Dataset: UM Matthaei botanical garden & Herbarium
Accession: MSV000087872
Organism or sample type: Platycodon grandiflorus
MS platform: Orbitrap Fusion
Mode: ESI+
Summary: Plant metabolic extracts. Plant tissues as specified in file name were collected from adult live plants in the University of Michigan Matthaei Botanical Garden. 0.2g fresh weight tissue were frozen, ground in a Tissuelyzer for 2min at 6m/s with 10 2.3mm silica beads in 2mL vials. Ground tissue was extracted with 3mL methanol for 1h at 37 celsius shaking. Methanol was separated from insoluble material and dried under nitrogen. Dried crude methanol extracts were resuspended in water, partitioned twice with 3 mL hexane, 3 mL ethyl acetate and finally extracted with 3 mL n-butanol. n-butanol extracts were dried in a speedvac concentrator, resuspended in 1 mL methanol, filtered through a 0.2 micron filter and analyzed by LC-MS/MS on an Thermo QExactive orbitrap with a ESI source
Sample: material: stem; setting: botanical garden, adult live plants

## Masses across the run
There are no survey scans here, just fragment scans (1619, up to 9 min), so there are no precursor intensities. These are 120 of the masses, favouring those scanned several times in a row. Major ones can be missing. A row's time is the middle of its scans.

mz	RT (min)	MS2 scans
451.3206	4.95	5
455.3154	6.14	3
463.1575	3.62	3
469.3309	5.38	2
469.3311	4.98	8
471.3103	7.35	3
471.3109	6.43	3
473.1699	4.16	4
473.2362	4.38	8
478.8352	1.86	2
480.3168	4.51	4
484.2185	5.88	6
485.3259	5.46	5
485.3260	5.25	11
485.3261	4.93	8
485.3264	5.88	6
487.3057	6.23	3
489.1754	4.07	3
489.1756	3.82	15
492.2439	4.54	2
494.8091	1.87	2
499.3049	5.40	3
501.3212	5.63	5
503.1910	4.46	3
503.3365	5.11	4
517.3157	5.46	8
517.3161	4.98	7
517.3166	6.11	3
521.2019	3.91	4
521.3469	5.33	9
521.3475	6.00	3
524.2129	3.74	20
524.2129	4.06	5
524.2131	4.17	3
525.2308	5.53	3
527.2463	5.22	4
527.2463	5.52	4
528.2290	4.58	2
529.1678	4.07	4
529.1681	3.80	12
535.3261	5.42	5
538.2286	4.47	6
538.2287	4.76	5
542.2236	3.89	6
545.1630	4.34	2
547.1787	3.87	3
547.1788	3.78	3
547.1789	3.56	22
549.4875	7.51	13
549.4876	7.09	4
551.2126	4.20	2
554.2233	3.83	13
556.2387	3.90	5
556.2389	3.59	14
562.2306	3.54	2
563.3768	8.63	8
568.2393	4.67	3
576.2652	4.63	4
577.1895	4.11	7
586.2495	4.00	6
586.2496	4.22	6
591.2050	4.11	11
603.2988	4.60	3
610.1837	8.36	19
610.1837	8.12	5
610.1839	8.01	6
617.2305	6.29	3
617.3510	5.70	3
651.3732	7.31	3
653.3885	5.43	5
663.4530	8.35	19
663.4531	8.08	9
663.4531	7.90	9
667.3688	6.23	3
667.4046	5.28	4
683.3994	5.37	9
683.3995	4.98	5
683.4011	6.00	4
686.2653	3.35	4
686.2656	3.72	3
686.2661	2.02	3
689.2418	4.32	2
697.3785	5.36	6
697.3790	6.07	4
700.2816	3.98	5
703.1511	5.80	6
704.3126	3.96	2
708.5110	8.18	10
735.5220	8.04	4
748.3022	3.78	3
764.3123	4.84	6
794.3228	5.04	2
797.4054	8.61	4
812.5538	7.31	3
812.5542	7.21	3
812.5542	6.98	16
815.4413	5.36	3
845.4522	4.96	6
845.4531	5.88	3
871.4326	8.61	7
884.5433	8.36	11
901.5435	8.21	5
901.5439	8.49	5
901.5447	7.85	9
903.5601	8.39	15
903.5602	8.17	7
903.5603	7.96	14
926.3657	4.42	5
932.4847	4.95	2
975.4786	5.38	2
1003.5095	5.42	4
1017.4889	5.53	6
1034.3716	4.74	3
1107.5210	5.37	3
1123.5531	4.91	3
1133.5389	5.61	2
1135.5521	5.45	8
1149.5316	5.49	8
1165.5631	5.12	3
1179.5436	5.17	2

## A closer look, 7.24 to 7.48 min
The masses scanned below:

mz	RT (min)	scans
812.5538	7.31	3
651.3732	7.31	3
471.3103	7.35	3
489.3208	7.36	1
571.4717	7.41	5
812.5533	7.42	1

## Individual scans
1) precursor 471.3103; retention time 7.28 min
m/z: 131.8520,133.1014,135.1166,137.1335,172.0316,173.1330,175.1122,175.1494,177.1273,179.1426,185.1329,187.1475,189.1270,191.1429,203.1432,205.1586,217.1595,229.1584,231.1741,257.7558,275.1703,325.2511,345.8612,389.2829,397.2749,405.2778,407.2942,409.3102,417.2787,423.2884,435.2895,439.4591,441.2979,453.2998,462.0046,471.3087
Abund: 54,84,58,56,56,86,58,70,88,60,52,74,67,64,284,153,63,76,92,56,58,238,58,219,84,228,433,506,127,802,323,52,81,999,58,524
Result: The ion is C29H43O5+.
Annotated peaks: m/z 471.3087 precursor | m/z 453.2998 C29H41O4+ loss of H2O | m/z 441.2979 C28H41O4+ loss of CH2O | m/z 435.2895 C29H39O3+ loss of 2 H2O | m/z 423.2884 C28H39O3+ loss of CH4O2 | m/z 417.2787 C29H37O2+ loss of 3 H2O | m/z 409.3102 C28H41O2+ loss of CH2O3 | m/z 407.2942 C28H39O2+ loss of CH2O2 + H2O | m/z 405.2778 C28H37O2+ | m/z 397.2749 C26H37O3+ loss of C3H6O2 | m/z 389.2829 C28H37O+ | m/z 325.2511 C23H33O+ | m/z 231.1741 C16H23O+ | m/z 229.1584 C16H21O+ | m/z 217.1595 C15H21O+ | m/z 205.1586 C14H21O+ | m/z 203.1432 C14H19O+ | m/z 191.1429 C13H19O+ | m/z 189.1270 C13H17O+ | m/z 187.1475 C14H19+ | m/z 185.1329 C14H17+ | m/z 179.1426 C12H19O+ | m/z 177.1273 C12H17O+ | m/z 175.1122 C12H15O+ | m/z 173.1330 C13H17+ | m/z 135.1166 C10H15+ | m/z 133.1014 C10H13+

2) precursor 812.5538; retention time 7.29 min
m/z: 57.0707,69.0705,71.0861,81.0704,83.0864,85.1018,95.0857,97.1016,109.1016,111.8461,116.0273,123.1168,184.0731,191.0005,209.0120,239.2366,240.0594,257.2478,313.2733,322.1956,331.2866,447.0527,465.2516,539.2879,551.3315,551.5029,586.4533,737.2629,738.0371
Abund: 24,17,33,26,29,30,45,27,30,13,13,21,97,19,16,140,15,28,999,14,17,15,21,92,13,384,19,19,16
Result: Lipid: SQDG 16:0_16:0 (C41H78O12S, [M+NH4]+).
Annotated peaks: m/z 551.5029 C35H67O4+ | m/z 539.2879 C25H47O10S+ | m/z 313.2733 C19H37O3+ | m/z 239.2366 C16H31O+ | m/z 95.0857 C7H11+

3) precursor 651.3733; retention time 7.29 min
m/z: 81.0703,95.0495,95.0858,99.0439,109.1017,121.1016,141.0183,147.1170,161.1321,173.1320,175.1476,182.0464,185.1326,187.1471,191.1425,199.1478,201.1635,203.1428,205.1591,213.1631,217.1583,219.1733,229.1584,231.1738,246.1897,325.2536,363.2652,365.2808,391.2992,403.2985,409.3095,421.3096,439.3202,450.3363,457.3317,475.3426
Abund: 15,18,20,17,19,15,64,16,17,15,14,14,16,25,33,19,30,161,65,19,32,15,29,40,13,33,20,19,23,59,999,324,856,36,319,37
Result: Ion C35H55O11+, likely [M+H]+ of C35H54O11; structure open.
Annotated peaks: m/z 457.3317 C29H45O4+ | m/z 439.3202 C29H43O3+ | m/z 421.3096 C29H41O2+ | m/z 409.3095 C28H41O2+ | m/z 231.1738 C16H23O+ | m/z 205.1591 C14H21O+ | m/z 203.1428 C14H19O+ | m/z 141.0183 C6H5O4+

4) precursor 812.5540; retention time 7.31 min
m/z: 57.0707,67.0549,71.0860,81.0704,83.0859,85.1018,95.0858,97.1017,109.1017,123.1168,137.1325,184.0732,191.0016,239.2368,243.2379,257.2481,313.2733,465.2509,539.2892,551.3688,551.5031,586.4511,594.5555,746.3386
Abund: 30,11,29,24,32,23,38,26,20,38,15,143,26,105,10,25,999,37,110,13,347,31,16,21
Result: Level 3: SQDG 16:0_16:0 | C41H78O12S | [M+NH4]+. The spectrum gives chain length, not branching or attachment site.
Annotated peaks: m/z 551.5031 C35H67O4+ | m/z 539.2892 C25H47O10S+ | m/z 313.2733 C19H37O3+ | m/z 239.2368 C16H31O+

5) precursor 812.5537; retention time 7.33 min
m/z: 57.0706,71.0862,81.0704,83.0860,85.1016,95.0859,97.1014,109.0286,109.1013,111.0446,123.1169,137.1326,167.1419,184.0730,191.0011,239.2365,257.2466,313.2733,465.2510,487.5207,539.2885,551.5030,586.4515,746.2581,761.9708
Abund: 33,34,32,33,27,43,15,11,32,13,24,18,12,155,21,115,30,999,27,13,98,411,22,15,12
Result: [M+NH4]+ of SQDG 16:0_16:0, C41H78O12S (rule-based lipid annotation). The spectrum gives chain length, not branching or attachment site.
Annotated peaks: m/z 551.5030 C35H67O4+ | m/z 539.2885 C25H47O10S+ | m/z 313.2733 C19H37O3+ | m/z 239.2365 C16H31O+ | m/z 95.0859 C7H11+

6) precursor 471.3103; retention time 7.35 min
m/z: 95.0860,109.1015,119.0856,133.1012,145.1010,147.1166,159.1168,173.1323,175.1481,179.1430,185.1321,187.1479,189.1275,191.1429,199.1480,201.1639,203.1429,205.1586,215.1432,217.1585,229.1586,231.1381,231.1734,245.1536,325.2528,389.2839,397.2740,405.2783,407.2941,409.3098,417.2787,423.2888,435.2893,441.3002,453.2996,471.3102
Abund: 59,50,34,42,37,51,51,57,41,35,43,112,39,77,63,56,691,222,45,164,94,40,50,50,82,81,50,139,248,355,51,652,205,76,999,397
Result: The ion is C29H43O5+.
Annotated peaks: m/z 471.3102 precursor | m/z 453.2996 C29H41O4+ loss of H2O | m/z 441.3002 C28H41O4+ loss of CH2O | m/z 435.2893 C29H39O3+ loss of 2 H2O | m/z 423.2888 C28H39O3+ loss of CH4O2 | m/z 417.2787 C29H37O2+ loss of 3 H2O | m/z 409.3098 C28H41O2+ loss of CH2O3 | m/z 407.2941 C28H39O2+ loss of CH2O2 + H2O | m/z 405.2783 C28H37O2+ | m/z 397.2740 C26H37O3+ loss of C3H6O2 | m/z 389.2839 C28H37O+ | m/z 325.2528 C23H33O+ | m/z 245.1536 C16H21O2+ | m/z 231.1734 C16H23O+ | m/z 229.1586 C16H21O+ | m/z 217.1585 C15H21O+ | m/z 215.1432 C15H19O+ | m/z 205.1586 C14H21O+ | m/z 203.1429 C14H19O+ | m/z 201.1639 C15H21+ | m/z 199.1480 C15H19+ | m/z 191.1429 C13H19O+ | m/z 187.1479 C14H19+ | m/z 185.1321 C14H17+ | m/z 175.1481 C13H19+ | m/z 173.1323 C13H17+ | m/z 159.1168 C12H15+ | m/z 147.1166 C11H15+ | m/z 133.1012 C10H13+ | m/z 109.1015 C8H13+ | m/z 95.0860 C7H11+

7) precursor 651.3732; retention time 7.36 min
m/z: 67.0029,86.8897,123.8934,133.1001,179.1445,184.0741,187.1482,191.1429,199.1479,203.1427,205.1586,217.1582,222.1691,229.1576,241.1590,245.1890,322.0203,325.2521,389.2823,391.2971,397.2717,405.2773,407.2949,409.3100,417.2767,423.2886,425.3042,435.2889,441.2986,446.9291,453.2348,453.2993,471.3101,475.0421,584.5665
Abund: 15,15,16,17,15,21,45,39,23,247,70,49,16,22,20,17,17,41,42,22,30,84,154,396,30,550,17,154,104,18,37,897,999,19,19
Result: Ion C35H55O11+, likely [M+H]+ of C35H54O11; structure open.
Annotated peaks: m/z 471.3101 C29H43O5+ | m/z 453.2993 C29H41O4+ | m/z 441.2986 C28H41O4+ | m/z 423.2886 C28H39O3+ | m/z 409.3100 C28H41O2+ | m/z 407.2949 C28H39O2+ | m/z 325.2521 C23H33O+ | m/z 217.1582 C15H21O+ | m/z 205.1586 C14H21O+ | m/z 203.1427 C14H19O+ | m/z 187.1482 C14H19+

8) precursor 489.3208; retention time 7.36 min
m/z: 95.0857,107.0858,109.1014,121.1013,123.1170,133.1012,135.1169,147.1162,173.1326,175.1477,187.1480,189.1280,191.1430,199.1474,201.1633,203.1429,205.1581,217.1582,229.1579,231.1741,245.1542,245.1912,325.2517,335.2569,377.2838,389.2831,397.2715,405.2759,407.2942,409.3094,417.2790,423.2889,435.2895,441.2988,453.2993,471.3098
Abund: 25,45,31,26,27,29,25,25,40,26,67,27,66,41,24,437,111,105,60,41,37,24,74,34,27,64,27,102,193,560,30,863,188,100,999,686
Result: The ion is C29H45O6+.
Annotated peaks: m/z 471.3098 C29H43O5+ loss of H2O | m/z 453.2993 C29H41O4+ loss of 2 H2O | m/z 441.2988 C28H41O4+ loss of CH4O2 | m/z 435.2895 C29H39O3+ loss of 3 H2O | m/z 423.2889 C28H39O3+ | m/z 409.3094 C28H41O2+ loss of CH4O4 | m/z 407.2942 C28H39O2+ | m/z 389.2831 C28H37O+ | m/z 325.2517 C23H33O+ | m/z 231.1741 C16H23O+ | m/z 229.1579 C16H21O+ | m/z 217.1582 C15H21O+ | m/z 205.1581 C14H21O+ | m/z 203.1429 C14H19O+ | m/z 199.1474 C15H19+ | m/z 191.1430 C13H19O+ | m/z 187.1480 C14H19+ | m/z 107.0858 C8H11+

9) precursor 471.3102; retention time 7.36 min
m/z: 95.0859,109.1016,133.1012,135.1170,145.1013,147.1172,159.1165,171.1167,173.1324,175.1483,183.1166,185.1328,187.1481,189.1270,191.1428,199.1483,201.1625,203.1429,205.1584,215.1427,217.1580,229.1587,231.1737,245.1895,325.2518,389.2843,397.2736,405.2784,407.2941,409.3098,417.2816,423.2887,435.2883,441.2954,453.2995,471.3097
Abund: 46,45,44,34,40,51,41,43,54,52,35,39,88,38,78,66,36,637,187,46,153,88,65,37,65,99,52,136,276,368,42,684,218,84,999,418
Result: The ion is C29H43O5+.
Annotated peaks: m/z 471.3097 precursor | m/z 453.2995 C29H41O4+ loss of H2O | m/z 435.2883 C29H39O3+ loss of 2 H2O | m/z 423.2887 C28H39O3+ loss of CH4O2 | m/z 409.3098 C28H41O2+ loss of CH2O3 | m/z 407.2941 C28H39O2+ loss of CH2O2 + H2O | m/z 405.2784 C28H37O2+ | m/z 397.2736 C26H37O3+ loss of C3H6O2 | m/z 389.2843 C28H37O+ | m/z 325.2518 C23H33O+ | m/z 231.1737 C16H23O+ | m/z 229.1587 C16H21O+ | m/z 217.1580 C15H21O+ | m/z 215.1427 C15H19O+ | m/z 205.1584 C14H21O+ | m/z 203.1429 C14H19O+ | m/z 199.1483 C15H19+ | m/z 191.1428 C13H19O+ | m/z 187.1481 C14H19+ | m/z 175.1483 C13H19+ | m/z 173.1324 C13H17+ | m/z 171.1167 C13H15+ | m/z 159.1165 C12H15+ | m/z 147.1172 C11H15+ | m/z 145.1013 C11H13+ | m/z 133.1012 C10H13+ | m/z 109.1016 C8H13+ | m/z 95.0859 C7H11+

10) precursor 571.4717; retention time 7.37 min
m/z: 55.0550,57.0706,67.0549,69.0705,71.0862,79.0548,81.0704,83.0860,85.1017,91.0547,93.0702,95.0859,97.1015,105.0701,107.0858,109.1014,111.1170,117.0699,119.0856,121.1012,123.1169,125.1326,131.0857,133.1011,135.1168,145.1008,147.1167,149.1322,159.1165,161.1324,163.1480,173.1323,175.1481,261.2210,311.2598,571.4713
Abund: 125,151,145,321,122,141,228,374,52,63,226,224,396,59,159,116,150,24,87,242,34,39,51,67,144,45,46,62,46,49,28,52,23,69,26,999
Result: The ion is C35H64NaO4+. This ion alone may not settle the call.
Annotated peaks: m/z 571.4713 precursor | m/z 261.2210 C18H29O+ | m/z 175.1481 C13H19+ | m/z 173.1323 C13H17+ | m/z 163.1480 C12H19+ | m/z 161.1324 C12H17+ | m/z 159.1165 C12H15+ | m/z 149.1322 C11H17+ | m/z 147.1167 C11H15+ | m/z 145.1008 C11H13+ | m/z 135.1168 C10H15+ | m/z 133.1011 C10H13+ | m/z 131.0857 C10H11+ | m/z 125.1326 C9H17+ | m/z 123.1169 C9H15+ | m/z 121.1012 C9H13+ | m/z 119.0856 C9H11+ | m/z 117.0699 C9H9+ | m/z 111.1170 C8H15+ | m/z 109.1014 C8H13+ | m/z 107.0858 C8H11+ | m/z 105.0701 C8H9+ | m/z 97.1015 C7H13+ | m/z 95.0859 C7H11+ | m/z 93.0702 C7H9+ | m/z 91.0547 C7H7+ | m/z 85.1017 C6H13+ | m/z 83.0860 C6H11+ | m/z 81.0704 C6H9+ | m/z 79.0548 C6H7+ | m/z 71.0862 C5H11+ | m/z 69.0705 C5H9+ | m/z 67.0549 C5H7+ | m/z 57.0706 C4H9+ | m/z 55.0550 C4H7+

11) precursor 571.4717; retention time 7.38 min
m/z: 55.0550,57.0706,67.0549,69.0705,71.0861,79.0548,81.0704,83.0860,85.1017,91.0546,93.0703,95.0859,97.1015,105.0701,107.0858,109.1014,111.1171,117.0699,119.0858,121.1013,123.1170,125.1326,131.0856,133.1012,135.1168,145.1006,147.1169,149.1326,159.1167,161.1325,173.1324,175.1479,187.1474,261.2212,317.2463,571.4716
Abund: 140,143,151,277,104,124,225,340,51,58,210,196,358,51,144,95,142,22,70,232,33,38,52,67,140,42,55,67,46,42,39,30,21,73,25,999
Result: The ion is C35H64NaO4+. This ion alone may not settle the call.
Annotated peaks: m/z 571.4716 precursor | m/z 261.2212 C18H29O+ | m/z 187.1474 C14H19+ | m/z 175.1479 C13H19+ | m/z 173.1324 C13H17+ | m/z 161.1325 C12H17+ | m/z 159.1167 C12H15+ | m/z 149.1326 C11H17+ | m/z 147.1169 C11H15+ | m/z 145.1006 C11H13+ | m/z 135.1168 C10H15+ | m/z 133.1012 C10H13+ | m/z 131.0856 C10H11+ | m/z 125.1326 C9H17+ | m/z 123.1170 C9H15+ | m/z 121.1013 C9H13+ | m/z 119.0858 C9H11+ | m/z 117.0699 C9H9+ | m/z 111.1171 C8H15+ | m/z 109.1014 C8H13+ | m/z 107.0858 C8H11+ | m/z 105.0701 C8H9+ | m/z 97.1015 C7H13+ | m/z 95.0859 C7H11+ | m/z 93.0703 C7H9+ | m/z 91.0546 C7H7+ | m/z 85.1017 C6H13+ | m/z 83.0860 C6H11+ | m/z 81.0704 C6H9+ | m/z 79.0548 C6H7+ | m/z 71.0861 C5H11+ | m/z 69.0705 C5H9+ | m/z 67.0549 C5H7+ | m/z 57.0706 C4H9+ | m/z 55.0550 C4H7+

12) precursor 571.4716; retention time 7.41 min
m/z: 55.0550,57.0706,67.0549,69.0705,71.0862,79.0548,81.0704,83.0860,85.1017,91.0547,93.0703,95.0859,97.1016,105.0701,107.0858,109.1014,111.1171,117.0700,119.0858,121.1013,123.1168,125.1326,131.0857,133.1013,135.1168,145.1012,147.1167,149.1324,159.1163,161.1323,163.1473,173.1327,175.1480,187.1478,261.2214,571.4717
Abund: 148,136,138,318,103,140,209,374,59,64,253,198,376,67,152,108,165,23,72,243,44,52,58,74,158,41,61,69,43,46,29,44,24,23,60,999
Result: The ion is C35H64NaO4+. This ion alone may not settle the call.
Annotated peaks: m/z 571.4717 precursor | m/z 261.2214 C18H29O+ | m/z 187.1478 C14H19+ | m/z 175.1480 C13H19+ | m/z 173.1327 C13H17+ | m/z 163.1473 C12H19+ | m/z 161.1323 C12H17+ | m/z 159.1163 C12H15+ | m/z 149.1324 C11H17+ | m/z 147.1167 C11H15+ | m/z 145.1012 C11H13+ | m/z 135.1168 C10H15+ | m/z 133.1013 C10H13+ | m/z 131.0857 C10H11+ | m/z 125.1326 C9H17+ | m/z 123.1168 C9H15+ | m/z 121.1013 C9H13+ | m/z 119.0858 C9H11+ | m/z 117.0700 C9H9+ | m/z 111.1171 C8H15+ | m/z 109.1014 C8H13+ | m/z 107.0858 C8H11+ | m/z 105.0701 C8H9+ | m/z 97.1016 C7H13+ | m/z 95.0859 C7H11+ | m/z 93.0703 C7H9+ | m/z 91.0547 C7H7+ | m/z 85.1017 C6H13+ | m/z 83.0860 C6H11+ | m/z 81.0704 C6H9+ | m/z 79.0548 C6H7+ | m/z 71.0862 C5H11+ | m/z 69.0705 C5H9+ | m/z 67.0549 C5H7+ | m/z 57.0706 C4H9+ | m/z 55.0550 C4H7+

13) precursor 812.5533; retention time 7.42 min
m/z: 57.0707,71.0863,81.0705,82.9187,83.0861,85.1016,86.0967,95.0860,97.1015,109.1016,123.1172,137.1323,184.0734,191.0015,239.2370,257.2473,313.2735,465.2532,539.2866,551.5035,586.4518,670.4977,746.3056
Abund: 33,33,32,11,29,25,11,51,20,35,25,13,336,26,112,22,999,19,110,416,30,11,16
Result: sulfoquinovosyldiacylglycerol; SQDG 16:0_16:0; C41H78O12S; [M+NH4]+.
Annotated peaks: m/z 551.5035 C35H67O4+ | m/z 539.2866 C25H47O10S+ | m/z 313.2735 C19H37O3+ | m/z 239.2370 C16H31O+ | m/z 95.0860 C7H11+

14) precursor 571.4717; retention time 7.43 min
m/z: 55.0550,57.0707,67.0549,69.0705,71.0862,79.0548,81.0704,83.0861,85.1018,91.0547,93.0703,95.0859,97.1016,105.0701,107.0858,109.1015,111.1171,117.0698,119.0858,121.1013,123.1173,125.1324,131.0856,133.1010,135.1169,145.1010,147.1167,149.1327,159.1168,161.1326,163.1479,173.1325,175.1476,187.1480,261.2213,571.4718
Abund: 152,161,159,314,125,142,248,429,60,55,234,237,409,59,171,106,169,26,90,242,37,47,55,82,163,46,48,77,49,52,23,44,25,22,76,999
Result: The ion is C35H64NaO4+. This ion alone may not settle the call.
Annotated peaks: m/z 571.4718 precursor | m/z 261.2213 C18H29O+ | m/z 187.1480 C14H19+ | m/z 175.1476 C13H19+ | m/z 173.1325 C13H17+ | m/z 163.1479 C12H19+ | m/z 161.1326 C12H17+ | m/z 159.1168 C12H15+ | m/z 149.1327 C11H17+ | m/z 147.1167 C11H15+ | m/z 145.1010 C11H13+ | m/z 135.1169 C10H15+ | m/z 133.1010 C10H13+ | m/z 131.0856 C10H11+ | m/z 125.1324 C9H17+ | m/z 123.1173 C9H15+ | m/z 121.1013 C9H13+ | m/z 119.0858 C9H11+ | m/z 117.0698 C9H9+ | m/z 111.1171 C8H15+ | m/z 109.1015 C8H13+ | m/z 107.0858 C8H11+ | m/z 105.0701 C8H9+ | m/z 97.1016 C7H13+ | m/z 95.0859 C7H11+ | m/z 93.0703 C7H9+ | m/z 91.0547 C7H7+ | m/z 85.1018 C6H13+ | m/z 83.0861 C6H11+ | m/z 81.0704 C6H9+ | m/z 79.0548 C6H7+ | m/z 71.0862 C5H11+ | m/z 69.0705 C5H9+ | m/z 67.0549 C5H7+ | m/z 57.0707 C4H9+ | m/z 55.0550 C4H7+

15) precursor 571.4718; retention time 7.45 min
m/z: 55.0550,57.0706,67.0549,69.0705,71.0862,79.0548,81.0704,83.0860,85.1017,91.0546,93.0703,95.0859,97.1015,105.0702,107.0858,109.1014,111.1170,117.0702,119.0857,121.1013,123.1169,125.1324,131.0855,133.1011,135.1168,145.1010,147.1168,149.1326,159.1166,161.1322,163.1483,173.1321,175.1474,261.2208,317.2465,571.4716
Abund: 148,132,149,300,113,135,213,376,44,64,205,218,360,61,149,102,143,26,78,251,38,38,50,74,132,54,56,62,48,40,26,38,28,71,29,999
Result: The ion is C35H64NaO4+. This ion alone may not settle the call.
Annotated peaks: m/z 571.4716 precursor | m/z 261.2208 C18H29O+ | m/z 175.1474 C13H19+ | m/z 173.1321 C13H17+ | m/z 163.1483 C12H19+ | m/z 161.1322 C12H17+ | m/z 159.1166 C12H15+ | m/z 149.1326 C11H17+ | m/z 147.1168 C11H15+ | m/z 145.1010 C11H13+ | m/z 135.1168 C10H15+ | m/z 133.1011 C10H13+ | m/z 131.0855 C10H11+ | m/z 125.1324 C9H17+ | m/z 123.1169 C9H15+ | m/z 121.1013 C9H13+ | m/z 119.0857 C9H11+ | m/z 117.0702 C9H9+ | m/z 111.1170 C8H15+ | m/z 109.1014 C8H13+ | m/z 107.0858 C8H11+ | m/z 105.0702 C8H9+ | m/z 97.1015 C7H13+ | m/z 95.0859 C7H11+ | m/z 93.0703 C7H9+ | m/z 91.0546 C7H7+ | m/z 85.1017 C6H13+ | m/z 83.0860 C6H11+ | m/z 81.0704 C6H9+ | m/z 79.0548 C6H7+ | m/z 71.0862 C5H11+ | m/z 69.0705 C5H9+ | m/z 67.0549 C5H7+ | m/z 57.0706 C4H9+ | m/z 55.0550 C4H7+

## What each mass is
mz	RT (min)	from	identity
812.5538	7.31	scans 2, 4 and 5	SQDG 16:0_16:0, C41H78O12S [M+NH4]+
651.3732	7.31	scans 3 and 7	probably C35H54O11 [M+H]+
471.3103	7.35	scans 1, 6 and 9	C29H43O5+
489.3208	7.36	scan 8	C29H45O6+
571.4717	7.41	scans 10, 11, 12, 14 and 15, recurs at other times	probably C35H64NaO4+ (perhaps background, or a peak's tail)
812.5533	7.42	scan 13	SQDG 16:0_16:0, C41H78O12S [M+NH4]+